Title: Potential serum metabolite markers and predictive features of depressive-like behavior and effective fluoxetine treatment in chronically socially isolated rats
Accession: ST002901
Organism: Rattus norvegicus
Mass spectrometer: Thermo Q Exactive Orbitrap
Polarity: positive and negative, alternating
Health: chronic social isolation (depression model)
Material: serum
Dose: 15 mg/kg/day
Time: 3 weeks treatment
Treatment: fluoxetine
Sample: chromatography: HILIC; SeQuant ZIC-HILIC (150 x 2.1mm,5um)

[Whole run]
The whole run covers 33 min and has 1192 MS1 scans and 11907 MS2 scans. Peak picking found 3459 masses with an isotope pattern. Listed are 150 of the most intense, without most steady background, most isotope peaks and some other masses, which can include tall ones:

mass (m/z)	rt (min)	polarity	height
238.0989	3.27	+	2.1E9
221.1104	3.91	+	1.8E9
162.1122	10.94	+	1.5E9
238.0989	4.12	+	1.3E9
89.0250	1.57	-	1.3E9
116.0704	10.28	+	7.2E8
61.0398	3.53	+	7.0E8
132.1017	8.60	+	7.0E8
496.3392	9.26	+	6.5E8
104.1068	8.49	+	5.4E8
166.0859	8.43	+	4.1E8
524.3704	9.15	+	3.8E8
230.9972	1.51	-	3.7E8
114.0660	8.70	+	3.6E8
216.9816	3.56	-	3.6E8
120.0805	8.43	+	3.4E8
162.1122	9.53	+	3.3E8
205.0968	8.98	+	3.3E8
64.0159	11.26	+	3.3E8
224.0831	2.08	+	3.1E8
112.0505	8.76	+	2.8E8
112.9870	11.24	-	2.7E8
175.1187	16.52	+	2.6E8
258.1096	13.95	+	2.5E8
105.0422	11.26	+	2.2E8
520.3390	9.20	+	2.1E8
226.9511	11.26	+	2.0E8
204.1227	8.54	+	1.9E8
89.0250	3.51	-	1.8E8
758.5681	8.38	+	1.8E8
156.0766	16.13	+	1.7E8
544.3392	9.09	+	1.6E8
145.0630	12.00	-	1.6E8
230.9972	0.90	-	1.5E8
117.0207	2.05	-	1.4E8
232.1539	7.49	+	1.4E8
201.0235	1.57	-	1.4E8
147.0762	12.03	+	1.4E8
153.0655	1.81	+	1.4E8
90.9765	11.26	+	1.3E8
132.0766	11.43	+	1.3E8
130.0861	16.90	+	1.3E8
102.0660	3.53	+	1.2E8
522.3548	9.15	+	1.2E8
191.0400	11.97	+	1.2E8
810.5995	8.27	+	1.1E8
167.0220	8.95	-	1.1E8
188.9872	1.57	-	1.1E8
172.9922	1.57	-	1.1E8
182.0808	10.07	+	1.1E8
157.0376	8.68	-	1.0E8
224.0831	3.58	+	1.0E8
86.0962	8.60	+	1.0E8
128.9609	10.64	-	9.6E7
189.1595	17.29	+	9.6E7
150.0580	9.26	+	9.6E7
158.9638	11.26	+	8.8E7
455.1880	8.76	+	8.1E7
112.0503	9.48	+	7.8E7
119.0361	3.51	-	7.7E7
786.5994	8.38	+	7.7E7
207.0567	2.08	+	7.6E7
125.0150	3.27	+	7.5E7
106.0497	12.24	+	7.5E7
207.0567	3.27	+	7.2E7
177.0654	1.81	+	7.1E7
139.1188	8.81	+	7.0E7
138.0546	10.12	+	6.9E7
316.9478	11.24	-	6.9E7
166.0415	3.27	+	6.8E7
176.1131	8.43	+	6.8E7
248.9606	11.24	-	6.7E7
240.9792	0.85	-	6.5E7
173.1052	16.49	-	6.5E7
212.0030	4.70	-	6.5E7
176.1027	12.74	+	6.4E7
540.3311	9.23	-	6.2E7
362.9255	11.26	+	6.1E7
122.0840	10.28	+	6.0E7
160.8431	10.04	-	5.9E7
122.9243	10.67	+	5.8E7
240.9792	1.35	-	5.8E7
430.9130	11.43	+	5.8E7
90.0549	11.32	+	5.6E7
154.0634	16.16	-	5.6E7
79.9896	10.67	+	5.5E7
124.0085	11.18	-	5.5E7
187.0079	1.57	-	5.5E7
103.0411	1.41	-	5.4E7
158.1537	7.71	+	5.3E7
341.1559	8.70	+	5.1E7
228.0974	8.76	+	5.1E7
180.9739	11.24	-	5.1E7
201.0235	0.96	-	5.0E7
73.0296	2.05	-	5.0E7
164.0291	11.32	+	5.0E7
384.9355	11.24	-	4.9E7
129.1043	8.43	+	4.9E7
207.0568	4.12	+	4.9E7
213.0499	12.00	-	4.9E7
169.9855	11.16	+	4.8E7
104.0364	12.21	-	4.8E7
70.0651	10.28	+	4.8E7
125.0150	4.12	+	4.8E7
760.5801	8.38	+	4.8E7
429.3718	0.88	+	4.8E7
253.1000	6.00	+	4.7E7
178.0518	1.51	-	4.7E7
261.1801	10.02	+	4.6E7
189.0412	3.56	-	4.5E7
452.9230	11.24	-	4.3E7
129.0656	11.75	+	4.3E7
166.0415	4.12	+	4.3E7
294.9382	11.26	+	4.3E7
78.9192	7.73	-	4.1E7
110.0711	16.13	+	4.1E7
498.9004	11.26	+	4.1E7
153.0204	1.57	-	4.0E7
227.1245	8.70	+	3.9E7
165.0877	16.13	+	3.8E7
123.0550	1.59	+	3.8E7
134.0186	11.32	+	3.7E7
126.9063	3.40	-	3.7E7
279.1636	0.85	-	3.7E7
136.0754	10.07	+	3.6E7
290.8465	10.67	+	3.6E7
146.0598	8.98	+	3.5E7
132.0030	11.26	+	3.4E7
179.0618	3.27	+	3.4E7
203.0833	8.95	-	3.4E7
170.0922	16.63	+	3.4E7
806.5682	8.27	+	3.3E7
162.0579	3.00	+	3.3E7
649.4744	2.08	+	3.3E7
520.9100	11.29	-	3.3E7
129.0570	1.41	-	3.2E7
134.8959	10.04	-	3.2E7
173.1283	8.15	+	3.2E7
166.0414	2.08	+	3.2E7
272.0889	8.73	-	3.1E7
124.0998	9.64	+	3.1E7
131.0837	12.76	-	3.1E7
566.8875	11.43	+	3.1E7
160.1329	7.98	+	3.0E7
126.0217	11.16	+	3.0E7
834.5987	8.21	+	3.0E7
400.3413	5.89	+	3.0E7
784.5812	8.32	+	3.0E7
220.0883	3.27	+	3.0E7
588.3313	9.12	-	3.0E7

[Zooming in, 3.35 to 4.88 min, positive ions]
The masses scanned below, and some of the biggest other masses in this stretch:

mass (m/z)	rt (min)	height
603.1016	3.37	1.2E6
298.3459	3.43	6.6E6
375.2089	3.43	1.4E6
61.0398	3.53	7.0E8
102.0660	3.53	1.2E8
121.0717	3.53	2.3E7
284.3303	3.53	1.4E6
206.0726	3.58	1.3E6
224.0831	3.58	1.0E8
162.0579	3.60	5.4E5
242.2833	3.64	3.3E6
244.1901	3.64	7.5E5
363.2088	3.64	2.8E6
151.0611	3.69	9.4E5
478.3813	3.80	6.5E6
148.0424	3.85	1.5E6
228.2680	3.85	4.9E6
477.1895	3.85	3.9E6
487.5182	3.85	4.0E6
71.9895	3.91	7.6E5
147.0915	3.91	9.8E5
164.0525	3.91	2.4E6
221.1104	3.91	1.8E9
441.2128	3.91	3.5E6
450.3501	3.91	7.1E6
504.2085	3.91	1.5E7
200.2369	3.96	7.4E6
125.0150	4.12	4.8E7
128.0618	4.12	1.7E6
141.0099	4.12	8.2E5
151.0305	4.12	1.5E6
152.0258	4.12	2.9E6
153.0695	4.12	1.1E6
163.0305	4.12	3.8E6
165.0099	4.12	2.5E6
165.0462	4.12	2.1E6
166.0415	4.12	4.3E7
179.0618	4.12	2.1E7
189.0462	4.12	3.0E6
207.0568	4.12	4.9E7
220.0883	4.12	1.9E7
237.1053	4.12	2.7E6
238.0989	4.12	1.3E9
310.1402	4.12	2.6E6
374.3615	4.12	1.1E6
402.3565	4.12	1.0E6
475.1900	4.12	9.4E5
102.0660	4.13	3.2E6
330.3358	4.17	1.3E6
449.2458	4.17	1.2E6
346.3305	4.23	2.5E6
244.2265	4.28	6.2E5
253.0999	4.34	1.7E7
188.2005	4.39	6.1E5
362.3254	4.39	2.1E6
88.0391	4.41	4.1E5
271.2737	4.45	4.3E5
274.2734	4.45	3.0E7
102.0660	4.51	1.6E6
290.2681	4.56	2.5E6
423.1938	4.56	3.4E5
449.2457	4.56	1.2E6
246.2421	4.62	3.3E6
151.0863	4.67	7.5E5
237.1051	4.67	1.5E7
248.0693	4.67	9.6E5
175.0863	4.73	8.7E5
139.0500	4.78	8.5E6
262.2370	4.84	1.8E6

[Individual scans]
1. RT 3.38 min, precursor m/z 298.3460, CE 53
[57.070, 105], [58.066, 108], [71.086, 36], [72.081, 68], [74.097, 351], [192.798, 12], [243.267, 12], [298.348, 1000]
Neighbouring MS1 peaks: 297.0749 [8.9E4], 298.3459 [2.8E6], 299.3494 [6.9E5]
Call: The ion is C20H44N+. Estimated probability 1.00. Likely class: Organonitrogen compounds.
Peaks: 57.070: C4H9+ | 58.066: C3H8N+ | 71.086: C5H11+ | 72.081: C4H10N+ | 74.097: C4H12N+ | 298.348: precursor

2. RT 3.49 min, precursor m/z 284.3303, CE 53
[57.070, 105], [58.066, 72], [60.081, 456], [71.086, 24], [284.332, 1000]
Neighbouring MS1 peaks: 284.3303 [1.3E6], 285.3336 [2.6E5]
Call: Likely formula C19H42N ([M]+, ion C19H42N+). Estimated probability 1.00.
Structure candidates for C19H42N [M]+, most likely first: cetrimonium, CCCCCCCCCCCCCCCC[N+](C)(C)C 18% | not listed 82%
Peaks: 57.070: C4H9+ | 58.066: C3H8N+ | 60.081: C3H10N+ | 71.086: C5H11+ | 284.332: precursor

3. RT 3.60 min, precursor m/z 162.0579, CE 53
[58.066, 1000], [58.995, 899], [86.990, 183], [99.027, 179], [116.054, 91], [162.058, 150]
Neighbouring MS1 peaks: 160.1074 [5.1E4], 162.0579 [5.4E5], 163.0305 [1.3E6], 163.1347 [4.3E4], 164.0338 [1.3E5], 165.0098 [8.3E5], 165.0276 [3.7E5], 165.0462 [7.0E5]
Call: The ion is C6H12NO2S+. Estimated probability 1.00. Likely class: Carboxylic acids and derivatives.
Peaks: 58.066: C3H8N+ | 58.995: C2H3S+ | 86.990: C3H3OS+ (loss of C3H9NO) | 99.027: C5H7S+ (loss of CH5NO2) | 116.054: C5H10NS+ (loss of CH2O2) | 162.058: precursor

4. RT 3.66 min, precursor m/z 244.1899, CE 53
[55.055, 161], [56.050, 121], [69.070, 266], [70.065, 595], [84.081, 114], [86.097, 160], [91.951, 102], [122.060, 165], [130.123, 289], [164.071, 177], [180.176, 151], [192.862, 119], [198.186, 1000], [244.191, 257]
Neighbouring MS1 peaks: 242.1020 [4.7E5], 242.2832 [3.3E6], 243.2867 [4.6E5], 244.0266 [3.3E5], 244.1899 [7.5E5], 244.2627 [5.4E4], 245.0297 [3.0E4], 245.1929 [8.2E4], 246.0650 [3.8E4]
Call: Likely formula C13H25NO3 ([M+H]+, ion C13H26NO3+). Estimated probability 0.91. Likely class: Carboxylic acids and derivatives.
Peaks: 55.055: C4H7+ | 56.050: C3H6N+ | 69.070: C5H9+ | 70.065: C4H8N+ | 84.081: C5H10N+ | 86.097: C5H12N+ | 122.060: C7H8NO+ | 130.123: C7H16NO+ | 198.186: C12H24NO+ (loss of CH2O2) | 244.191: precursor

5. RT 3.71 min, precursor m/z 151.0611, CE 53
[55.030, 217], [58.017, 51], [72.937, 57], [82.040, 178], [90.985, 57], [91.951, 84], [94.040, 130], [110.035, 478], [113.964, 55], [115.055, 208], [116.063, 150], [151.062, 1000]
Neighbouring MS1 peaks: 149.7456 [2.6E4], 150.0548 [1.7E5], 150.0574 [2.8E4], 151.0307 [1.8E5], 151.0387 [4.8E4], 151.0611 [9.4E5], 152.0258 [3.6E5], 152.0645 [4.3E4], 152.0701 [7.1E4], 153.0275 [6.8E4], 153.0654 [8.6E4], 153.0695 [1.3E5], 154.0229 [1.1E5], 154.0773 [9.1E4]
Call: The ion is C6H7N4O+. Estimated probability 1.00.
Peaks: 55.030: C2H3N2+ (loss of C4H4N2O) | 82.040: C3H4N3+ (loss of C3H3NO) | 94.040: C4H4N3+ (loss of C2H3NO) | 110.035: C4H4N3O+ (loss of C2H3N) | 151.062: precursor

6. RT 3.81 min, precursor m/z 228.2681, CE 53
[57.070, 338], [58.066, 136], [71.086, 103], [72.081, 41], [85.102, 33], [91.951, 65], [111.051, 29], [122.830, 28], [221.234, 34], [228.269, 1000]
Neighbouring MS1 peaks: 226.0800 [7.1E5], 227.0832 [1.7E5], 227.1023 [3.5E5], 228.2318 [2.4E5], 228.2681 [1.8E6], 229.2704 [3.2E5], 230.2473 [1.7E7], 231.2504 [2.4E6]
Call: The ion is C15H34N+. Estimated probability 1.00. Likely class: Organonitrogen compounds.
Peaks: 57.070: C4H9+ | 58.066: C3H8N+ | 71.086: C5H11+ | 72.081: C4H10N+ | 85.102: C6H13+ | 228.269: precursor

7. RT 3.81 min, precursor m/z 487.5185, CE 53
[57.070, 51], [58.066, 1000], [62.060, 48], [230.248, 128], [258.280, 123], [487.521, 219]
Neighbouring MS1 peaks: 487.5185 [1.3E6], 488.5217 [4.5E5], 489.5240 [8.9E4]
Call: Unknown.

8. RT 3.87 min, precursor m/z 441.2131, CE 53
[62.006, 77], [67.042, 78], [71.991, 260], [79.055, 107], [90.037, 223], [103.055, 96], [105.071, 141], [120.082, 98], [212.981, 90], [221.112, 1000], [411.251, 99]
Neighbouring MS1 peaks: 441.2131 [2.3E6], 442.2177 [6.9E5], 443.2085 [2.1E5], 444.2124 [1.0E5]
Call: The ion is C24H33N4S2+. Estimated probability 0.96. Likely class: Benzene and substituted derivatives.
Peaks: 62.006: CH4NS+ | 71.991: C2H2NS+ | 79.055: C6H7+ | 90.037: C3H8NS+ | 103.055: C8H7+ | 105.071: C8H9+ | 120.082: C8H10N+ | 221.112: C12H17N2S+

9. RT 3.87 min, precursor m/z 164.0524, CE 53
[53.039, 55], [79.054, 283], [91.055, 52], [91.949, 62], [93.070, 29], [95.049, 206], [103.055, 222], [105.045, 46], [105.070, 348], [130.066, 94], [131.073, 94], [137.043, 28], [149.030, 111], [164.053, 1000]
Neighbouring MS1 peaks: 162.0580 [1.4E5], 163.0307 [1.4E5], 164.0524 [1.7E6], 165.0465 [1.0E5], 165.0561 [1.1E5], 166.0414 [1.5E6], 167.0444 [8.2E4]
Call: The ion is C9H10NS+. Estimated probability 0.97.
Peaks: 53.039: C4H5+ | 79.054: C6H7+ (loss of C3H3NS) | 91.055: C7H7+ (loss of C2H3NS) | 93.070: C7H9+ (loss of C2HNS) | 103.055: C8H7+ (loss of CH3NS) | 105.070: C8H9+ (loss of CHNS) | 130.066: C9H8N+ (loss of H2S) | 131.073: C9H9N+• | 137.043: C8H9S+ (loss of HCN) | 149.030: C8H7NS+• | 164.053: precursor

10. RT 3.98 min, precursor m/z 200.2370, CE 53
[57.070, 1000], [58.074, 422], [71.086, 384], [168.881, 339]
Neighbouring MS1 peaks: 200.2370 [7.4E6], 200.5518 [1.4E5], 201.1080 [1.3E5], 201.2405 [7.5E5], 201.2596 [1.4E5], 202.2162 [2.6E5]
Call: The ion is C13H30N+. Estimated probability 1.00. Likely class: Organonitrogen compounds.
Peaks: 57.070: C4H9+ | 71.086: C5H11+

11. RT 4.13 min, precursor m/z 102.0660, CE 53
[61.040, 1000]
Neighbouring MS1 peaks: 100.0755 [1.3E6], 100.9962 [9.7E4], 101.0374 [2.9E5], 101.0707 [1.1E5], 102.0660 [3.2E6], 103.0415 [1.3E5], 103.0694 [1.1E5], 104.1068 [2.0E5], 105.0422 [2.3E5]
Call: The ion is C3H8N3O+. Estimated probability 1.00.

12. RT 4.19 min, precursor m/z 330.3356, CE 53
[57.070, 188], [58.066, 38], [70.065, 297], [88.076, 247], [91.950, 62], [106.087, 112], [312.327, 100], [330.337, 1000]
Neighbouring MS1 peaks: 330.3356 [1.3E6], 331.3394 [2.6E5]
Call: The ion is C20H44NO2+. Estimated probability 1.00.
Peaks: 57.070: C4H9+ | 312.327: C20H42NO+ (loss of H2O) | 330.337: precursor

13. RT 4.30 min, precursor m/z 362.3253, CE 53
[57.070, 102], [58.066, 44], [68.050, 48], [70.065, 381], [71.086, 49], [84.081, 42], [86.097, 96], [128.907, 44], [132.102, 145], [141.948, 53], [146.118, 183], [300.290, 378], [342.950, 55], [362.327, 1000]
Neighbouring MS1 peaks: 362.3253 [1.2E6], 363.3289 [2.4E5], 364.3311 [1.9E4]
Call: Tentatively CCCCCCCCCCCCN(CCOCCO)CCOCCO or a related isomer (C20H43NO4, [M+H]+). Estimated probability 0.61. Likely class: Organonitrogen compounds.
Peaks: 57.070: C4H9+ | 58.066: C3H8N+ | 68.050: C4H6N+ | 70.065: C4H8N+ | 71.086: C5H11+ | 84.081: C5H10N+ | 86.097: C5H12N+ | 132.102: C6H14NO2+ | 146.118: C7H16NO2+ | 300.290: C18H38NO2+ (loss of C2H6O2) | 362.327: precursor

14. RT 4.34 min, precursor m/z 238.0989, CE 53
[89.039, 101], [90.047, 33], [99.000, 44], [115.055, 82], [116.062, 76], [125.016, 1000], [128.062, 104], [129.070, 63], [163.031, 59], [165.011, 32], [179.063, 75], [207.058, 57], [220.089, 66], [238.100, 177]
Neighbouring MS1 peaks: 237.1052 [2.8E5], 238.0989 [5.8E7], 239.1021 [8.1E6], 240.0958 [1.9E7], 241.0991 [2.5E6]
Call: Neutral formula C13H16ClNO ([M+H]+); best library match Ketamine, SMILES CNC1(c2ccccc2Cl)CCCCC1=O.
Peaks: 89.039: C7H5+ | 99.000: C5H4Cl+ | 115.055: C9H7+ | 125.016: C7H6Cl+ chlorobenzyl | 128.062: C10H8+• | 129.070: C10H9+ | 163.031: C10H8Cl+ (loss of C3H9NO) | 165.011: C9H6ClO+ (loss of C4H11N) | 238.100: precursor

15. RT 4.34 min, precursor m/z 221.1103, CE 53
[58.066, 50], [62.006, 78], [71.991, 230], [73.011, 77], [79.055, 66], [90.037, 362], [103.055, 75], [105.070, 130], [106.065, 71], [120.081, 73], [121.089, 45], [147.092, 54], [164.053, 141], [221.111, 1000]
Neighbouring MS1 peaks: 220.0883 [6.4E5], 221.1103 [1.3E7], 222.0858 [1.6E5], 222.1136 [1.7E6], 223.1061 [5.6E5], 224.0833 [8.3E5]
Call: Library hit: Xylazine; C12H16N2S; [M+H]+; C1CCN=C(Nc2c(C)cccc2C)S1.
Peaks: 58.066: C3H8N+ | 62.006: CH4NS+ | 71.991: C2H2NS+ | 73.011: C3H5S+ | 90.037: C3H8NS+ | 103.055: C8H7+ | 105.070: C8H9+ (*c1c(C)cccc1C) | 106.065: C7H8N+ | 120.081: C8H10N+ (*Nc1c(C)cccc1C) | 121.089: C8H11N+• | 147.092: C9H11N2+ (loss of C3H6S) | 164.053: C9H10NS+ (loss of C3H7N) | 221.111: precursor

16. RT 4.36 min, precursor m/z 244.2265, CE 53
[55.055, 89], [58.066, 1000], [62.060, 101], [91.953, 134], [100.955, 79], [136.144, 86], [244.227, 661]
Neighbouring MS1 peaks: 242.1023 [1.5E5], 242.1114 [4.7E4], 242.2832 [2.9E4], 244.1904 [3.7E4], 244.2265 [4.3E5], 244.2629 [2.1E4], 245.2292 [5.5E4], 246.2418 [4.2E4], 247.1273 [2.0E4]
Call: The ion is C14H30NO2+. Estimated probability 0.94.
Peaks: 55.055: C4H7+ | 58.066: C3H8N+ | 62.060: C2H8NO+ | 244.227: precursor

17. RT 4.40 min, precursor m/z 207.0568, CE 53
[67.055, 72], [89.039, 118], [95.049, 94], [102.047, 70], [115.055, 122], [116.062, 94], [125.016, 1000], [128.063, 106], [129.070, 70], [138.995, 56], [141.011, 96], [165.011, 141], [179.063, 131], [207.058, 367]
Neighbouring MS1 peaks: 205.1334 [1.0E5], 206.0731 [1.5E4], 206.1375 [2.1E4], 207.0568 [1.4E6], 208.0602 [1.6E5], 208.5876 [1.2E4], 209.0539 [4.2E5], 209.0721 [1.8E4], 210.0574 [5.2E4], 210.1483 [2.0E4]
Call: The ion is C12H12ClO+. Estimated probability 0.99.
Peaks: 67.055: C5H7+ | 89.039: C7H5+ | 95.049: C6H7O+ | 115.055: C9H7+ (loss of C3H5ClO) | 125.016: C7H6Cl+ (loss of C5H6O) | 128.063: C10H8+• | 129.070: C10H9+ (loss of C2H3ClO) | 138.995: C7H4ClO+ (loss of C5H8) | 141.011: C7H6ClO+ (loss of C5H6) | 165.011: C9H6ClO+ (loss of C3H6) | 179.063: C11H12Cl+ (loss of CO) | 207.058: precursor

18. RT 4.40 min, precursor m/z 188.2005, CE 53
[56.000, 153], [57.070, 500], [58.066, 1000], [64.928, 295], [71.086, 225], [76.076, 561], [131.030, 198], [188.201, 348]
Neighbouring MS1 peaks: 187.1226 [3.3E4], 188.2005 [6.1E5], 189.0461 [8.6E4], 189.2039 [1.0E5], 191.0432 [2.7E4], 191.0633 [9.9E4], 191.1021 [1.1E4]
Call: Likely formula C11H25NO ([M+H]+, ion C11H26NO+). Estimated probability 0.98. Likely class: Organonitrogen compounds.
Peaks: 57.070: C4H9+ | 58.066: C3H8N+ | 71.086: C5H11+ | 76.076: C3H10NO+ | 188.201: precursor

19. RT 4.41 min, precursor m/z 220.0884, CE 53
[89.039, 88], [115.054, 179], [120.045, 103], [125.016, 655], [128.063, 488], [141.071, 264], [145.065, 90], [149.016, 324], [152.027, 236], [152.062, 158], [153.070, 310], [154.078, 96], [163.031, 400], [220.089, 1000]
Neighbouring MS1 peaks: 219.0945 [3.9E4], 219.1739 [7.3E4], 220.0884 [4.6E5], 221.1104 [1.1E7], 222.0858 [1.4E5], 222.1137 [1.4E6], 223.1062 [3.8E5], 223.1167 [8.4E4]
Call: Comes out with scan 14, and together they fit one molecule, C13H16ClNO, as [M+H]+ there and [M+H-H2O]+ here. That would make the ion C13H15ClN+.
Peaks: 89.039: C7H5+ | 115.054: C9H7+ | 125.016: C7H6Cl+ (loss of C6H9N) | 128.063: C10H8+• | 141.071: C11H9+ (loss of C2H6ClN) | 149.016: C9H6Cl+ (loss of C4H9N) | 152.027: C8H7ClN+ (loss of C5H8) | 154.078: C12H10+• | 163.031: C10H8Cl+ (loss of C3H7N) | 220.089: precursor

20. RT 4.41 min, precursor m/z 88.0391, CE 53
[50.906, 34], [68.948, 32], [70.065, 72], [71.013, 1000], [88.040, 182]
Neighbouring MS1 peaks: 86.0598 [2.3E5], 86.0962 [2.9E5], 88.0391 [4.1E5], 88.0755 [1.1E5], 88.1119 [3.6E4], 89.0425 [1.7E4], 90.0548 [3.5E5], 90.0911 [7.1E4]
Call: The ion is C3H6NO2+. Estimated probability 1.00.
Peaks: 71.013: C3H3O2+ (loss of NH3) | 88.040: precursor

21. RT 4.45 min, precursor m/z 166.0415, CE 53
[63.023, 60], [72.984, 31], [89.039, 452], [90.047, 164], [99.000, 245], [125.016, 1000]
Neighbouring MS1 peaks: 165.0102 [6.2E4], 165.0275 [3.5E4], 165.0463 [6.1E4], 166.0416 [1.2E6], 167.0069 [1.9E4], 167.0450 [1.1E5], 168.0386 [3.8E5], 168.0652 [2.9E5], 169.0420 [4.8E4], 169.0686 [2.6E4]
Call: The ion is C9H9ClN+. Estimated probability 0.99.
Peaks: 63.023: C5H3+ | 89.039: C7H5+ (loss of C2H4ClN) | 90.047: C7H6+• | 99.000: C5H4Cl+ (loss of C4H5N) | 125.016: C7H6Cl+ (loss of C2H3N)

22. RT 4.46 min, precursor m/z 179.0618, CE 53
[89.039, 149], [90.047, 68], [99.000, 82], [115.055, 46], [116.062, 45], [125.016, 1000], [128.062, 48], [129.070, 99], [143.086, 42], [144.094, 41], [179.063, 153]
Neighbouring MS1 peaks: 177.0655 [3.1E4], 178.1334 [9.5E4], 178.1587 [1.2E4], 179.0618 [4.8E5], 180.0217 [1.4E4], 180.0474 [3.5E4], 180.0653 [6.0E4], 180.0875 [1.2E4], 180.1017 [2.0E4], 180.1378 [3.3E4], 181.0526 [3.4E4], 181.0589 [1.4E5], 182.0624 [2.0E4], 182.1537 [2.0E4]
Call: The ion is C11H12Cl+. Estimated probability 0.99. Likely class: Benzene and substituted derivatives.
Peaks: 89.039: C7H5+ (loss of C4H7Cl) | 99.000: C5H4Cl+ (loss of C6H8) | 115.055: C9H7+ (loss of C2H5Cl) | 125.016: C7H6Cl+ (loss of C4H6) | 129.070: C10H9+ (loss of CH3Cl) | 143.086: C11H11+ (loss of HCl) | 179.063: precursor

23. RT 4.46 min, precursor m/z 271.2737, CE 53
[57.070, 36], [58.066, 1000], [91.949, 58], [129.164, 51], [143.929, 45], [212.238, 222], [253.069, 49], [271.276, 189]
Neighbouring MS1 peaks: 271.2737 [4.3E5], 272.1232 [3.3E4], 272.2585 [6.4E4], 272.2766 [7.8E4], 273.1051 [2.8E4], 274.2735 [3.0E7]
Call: Tentative composition C16H35N2O+. Estimated probability 0.56.
Structure candidates for C16H34N2O [M+H]+, most likely first: 3-(dodecylamino)butanamide, CCCCCCCCCCCCNC(C)CC(N)=O 12% | not listed 88%
Peaks: 58.066: C3H8N+ | 129.164: C9H21+ | 212.238: C14H30N+ (loss of C2H5NO) | 271.276: precursor

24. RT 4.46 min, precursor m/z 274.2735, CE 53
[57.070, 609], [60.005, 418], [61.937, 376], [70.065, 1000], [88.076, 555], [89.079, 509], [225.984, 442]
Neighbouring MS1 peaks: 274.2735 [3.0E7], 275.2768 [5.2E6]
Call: Likely formula C16H35NO2 ([M+H]+, ion C16H36NO2+). Estimated probability 0.95.
Structure candidates, most likely first: Lauryldiethanolamine, CCCCCCCCCCCCN(CCO)CCO as [M+H]+ 49% | Palmitic acid, CCCCCCCCCCCCCCCC(=O)O as [M+NH4]+ 13% | Ethyl myristate, CCCCCCCCCCCCCC(=O)OCC as [M+NH4]+ 3% | not listed 35%
Peaks: 57.070: C4H9+ | 70.065: C4H8N+ | 88.076: C4H10NO+

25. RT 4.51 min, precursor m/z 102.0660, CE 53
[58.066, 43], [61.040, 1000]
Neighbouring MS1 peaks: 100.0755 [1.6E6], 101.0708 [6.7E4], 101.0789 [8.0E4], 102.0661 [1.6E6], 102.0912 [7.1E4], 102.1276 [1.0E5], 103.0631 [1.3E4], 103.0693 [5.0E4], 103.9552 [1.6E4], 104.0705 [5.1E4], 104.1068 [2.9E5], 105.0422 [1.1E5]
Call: The ion is C3H8N3O+. Estimated probability 1.00.

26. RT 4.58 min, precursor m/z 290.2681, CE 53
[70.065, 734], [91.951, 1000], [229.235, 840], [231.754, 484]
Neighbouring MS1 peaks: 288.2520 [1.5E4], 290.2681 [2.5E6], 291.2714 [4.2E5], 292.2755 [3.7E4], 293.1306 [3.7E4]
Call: Tentative composition C16H36NO3+. This scan alone may not settle the call. Much of the strong signal is not assigned to this ion.

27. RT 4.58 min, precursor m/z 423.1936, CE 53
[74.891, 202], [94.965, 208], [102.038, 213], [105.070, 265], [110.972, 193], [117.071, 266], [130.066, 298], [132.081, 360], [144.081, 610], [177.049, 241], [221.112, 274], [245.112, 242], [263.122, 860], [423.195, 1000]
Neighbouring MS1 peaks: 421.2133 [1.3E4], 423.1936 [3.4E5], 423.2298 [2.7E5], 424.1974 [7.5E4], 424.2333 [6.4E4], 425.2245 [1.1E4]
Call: Unknown.

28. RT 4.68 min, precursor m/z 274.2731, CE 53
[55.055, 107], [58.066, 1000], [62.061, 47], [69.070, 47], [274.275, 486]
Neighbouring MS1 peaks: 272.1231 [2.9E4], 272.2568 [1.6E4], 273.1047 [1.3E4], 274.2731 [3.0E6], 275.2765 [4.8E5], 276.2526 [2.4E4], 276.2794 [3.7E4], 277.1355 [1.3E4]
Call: The ion is C16H36NO2+. Estimated probability 1.00.
Peaks: 55.055: C4H7+ | 58.066: C3H8N+ | 62.061: C2H8NO+ | 69.070: C5H9+ | 274.275: precursor

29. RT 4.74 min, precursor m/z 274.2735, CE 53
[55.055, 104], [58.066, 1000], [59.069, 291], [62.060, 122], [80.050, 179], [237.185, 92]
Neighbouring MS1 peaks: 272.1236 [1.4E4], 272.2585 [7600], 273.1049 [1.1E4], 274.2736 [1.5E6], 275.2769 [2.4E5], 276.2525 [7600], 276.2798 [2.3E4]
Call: Likely formula C16H35NO2 ([M+H]+, ion C16H36NO2+). Estimated probability 0.80.
Structure candidates for C16H35NO2 [M+H]+, most likely first: 2-hydroxy-N,N-dimethyltetradecan-1-amine oxide, CCCCCCCCCCCCC(O)C[N+](C)(C)[O-] 11% | 14-hydroxy-N,N-dimethyltetradecan-1-amine oxide, C[N+](C)([O-])CCCCCCCCCCCCCCO 10% | not listed 79%
Peaks: 55.055: C4H7+ | 58.066: C3H8N+ | 62.060: C2H8NO+

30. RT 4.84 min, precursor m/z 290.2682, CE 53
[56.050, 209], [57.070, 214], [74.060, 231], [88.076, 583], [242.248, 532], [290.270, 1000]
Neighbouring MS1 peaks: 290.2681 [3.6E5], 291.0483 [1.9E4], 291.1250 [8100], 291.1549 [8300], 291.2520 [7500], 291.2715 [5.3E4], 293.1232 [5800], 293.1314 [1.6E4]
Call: The ion is C16H36NO3+. Estimated probability 0.99. Likely class: Organonitrogen compounds.
Peaks: 56.050: C3H6N+ | 57.070: C4H9+ | 74.060: C3H8NO+ | 88.076: C4H10NO+ | 242.248: C15H32NO+ (loss of CH4O2) | 290.270: precursor

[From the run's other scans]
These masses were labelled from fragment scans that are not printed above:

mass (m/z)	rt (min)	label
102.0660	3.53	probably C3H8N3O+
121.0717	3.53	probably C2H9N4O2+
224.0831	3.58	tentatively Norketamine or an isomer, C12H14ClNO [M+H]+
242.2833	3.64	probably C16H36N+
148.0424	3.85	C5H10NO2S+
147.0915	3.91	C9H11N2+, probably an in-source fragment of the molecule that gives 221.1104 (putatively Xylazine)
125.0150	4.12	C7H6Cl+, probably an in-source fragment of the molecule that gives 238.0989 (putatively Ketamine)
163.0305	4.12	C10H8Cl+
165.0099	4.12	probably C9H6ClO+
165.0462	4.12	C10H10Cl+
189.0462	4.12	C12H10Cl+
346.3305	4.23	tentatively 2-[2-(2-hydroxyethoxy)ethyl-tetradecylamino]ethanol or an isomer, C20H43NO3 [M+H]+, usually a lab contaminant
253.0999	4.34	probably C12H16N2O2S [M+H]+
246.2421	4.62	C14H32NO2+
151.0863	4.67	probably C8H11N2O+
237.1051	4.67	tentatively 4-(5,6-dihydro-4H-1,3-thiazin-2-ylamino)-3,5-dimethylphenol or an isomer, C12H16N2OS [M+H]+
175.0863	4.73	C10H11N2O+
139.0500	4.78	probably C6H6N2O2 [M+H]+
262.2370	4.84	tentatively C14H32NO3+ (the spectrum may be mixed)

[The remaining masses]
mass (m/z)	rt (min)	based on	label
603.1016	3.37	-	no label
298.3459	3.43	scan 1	C20H44N+
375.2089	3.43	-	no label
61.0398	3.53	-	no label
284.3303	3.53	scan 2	probably C19H42N [M]+
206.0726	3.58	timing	probably [M+H-H2O]+ of the molecule that gives 224.0831 (tentatively Norketamine or an isomer)
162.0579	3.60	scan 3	C6H12NO2S+
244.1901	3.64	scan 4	probably C13H25NO3 [M+H]+
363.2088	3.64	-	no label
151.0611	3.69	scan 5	C6H7N4O+
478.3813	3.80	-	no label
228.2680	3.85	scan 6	C15H34N+
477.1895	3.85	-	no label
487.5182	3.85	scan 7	no label
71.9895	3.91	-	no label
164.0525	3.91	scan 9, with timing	C9H10NS+, probably an in-source fragment of the molecule that gives 221.1104 (putatively Xylazine)
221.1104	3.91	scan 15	putatively Xylazine, C12H16N2S [M+H]+
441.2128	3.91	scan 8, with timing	probably [2M+H]+ of the molecule that gives 221.1104 (putatively Xylazine)
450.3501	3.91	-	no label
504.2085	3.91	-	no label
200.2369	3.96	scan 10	C13H30N+
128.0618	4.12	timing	probably an in-source fragment of the molecule that gives 238.0989 (putatively Ketamine)
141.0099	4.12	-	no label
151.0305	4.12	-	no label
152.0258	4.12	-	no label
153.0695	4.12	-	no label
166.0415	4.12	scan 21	C9H9ClN+
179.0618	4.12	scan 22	C11H12Cl+
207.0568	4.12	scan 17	C12H12ClO+
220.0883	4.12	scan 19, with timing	probably [M+H-H2O]+ of the molecule that gives 238.0989 (putatively Ketamine)
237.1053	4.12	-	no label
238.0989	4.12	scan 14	putatively Ketamine, C13H16ClNO [M+H]+
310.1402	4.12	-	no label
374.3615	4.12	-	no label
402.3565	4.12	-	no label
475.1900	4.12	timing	probably [2M+H]+ of the molecule that gives 238.0989 (putatively Ketamine)
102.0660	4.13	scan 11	C3H8N3O+
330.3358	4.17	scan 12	C20H44NO2+
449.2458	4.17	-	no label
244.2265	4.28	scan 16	C14H30NO2+
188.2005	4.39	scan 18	probably C11H25NO [M+H]+
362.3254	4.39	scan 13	tentatively CCCCCCCCCCCCN(CCOCCO)CCOCCO or an isomer, C20H43NO4 [M+H]+, usually a lab contaminant
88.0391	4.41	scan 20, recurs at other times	C3H6NO2+ (perhaps background, or a peak's tail)
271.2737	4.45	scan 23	tentatively C16H35N2O+
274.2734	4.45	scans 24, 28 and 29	probably C16H35NO2 [M+H]+
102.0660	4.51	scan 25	C3H8N3O+
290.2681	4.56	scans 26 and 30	tentatively C16H36NO3+ (the spectrum may be mixed)
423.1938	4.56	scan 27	no label
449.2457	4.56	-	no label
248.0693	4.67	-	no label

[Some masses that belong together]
- At 3.58 min, 2 masses probably come from one molecule, tentatively Norketamine or an isomer (C12H14ClNO): 224.0831 [M+H]+ and 206.0726 [M+H-H2O]+.
- At 3.91 min, 4 masses probably come from one molecule, putatively Xylazine (C12H16N2S): 221.1104 [M+H]+, 441.2128 [2M+H]+, 147.0915 fragment and 164.0525 fragment.
- At 4.12 min, 5 masses probably come from one molecule, putatively Ketamine (C13H16ClNO): 238.0989 [M+H]+, 220.0883 [M+H-H2O]+, 475.1900 [2M+H]+, 125.0150 fragment and 128.0618 fragment.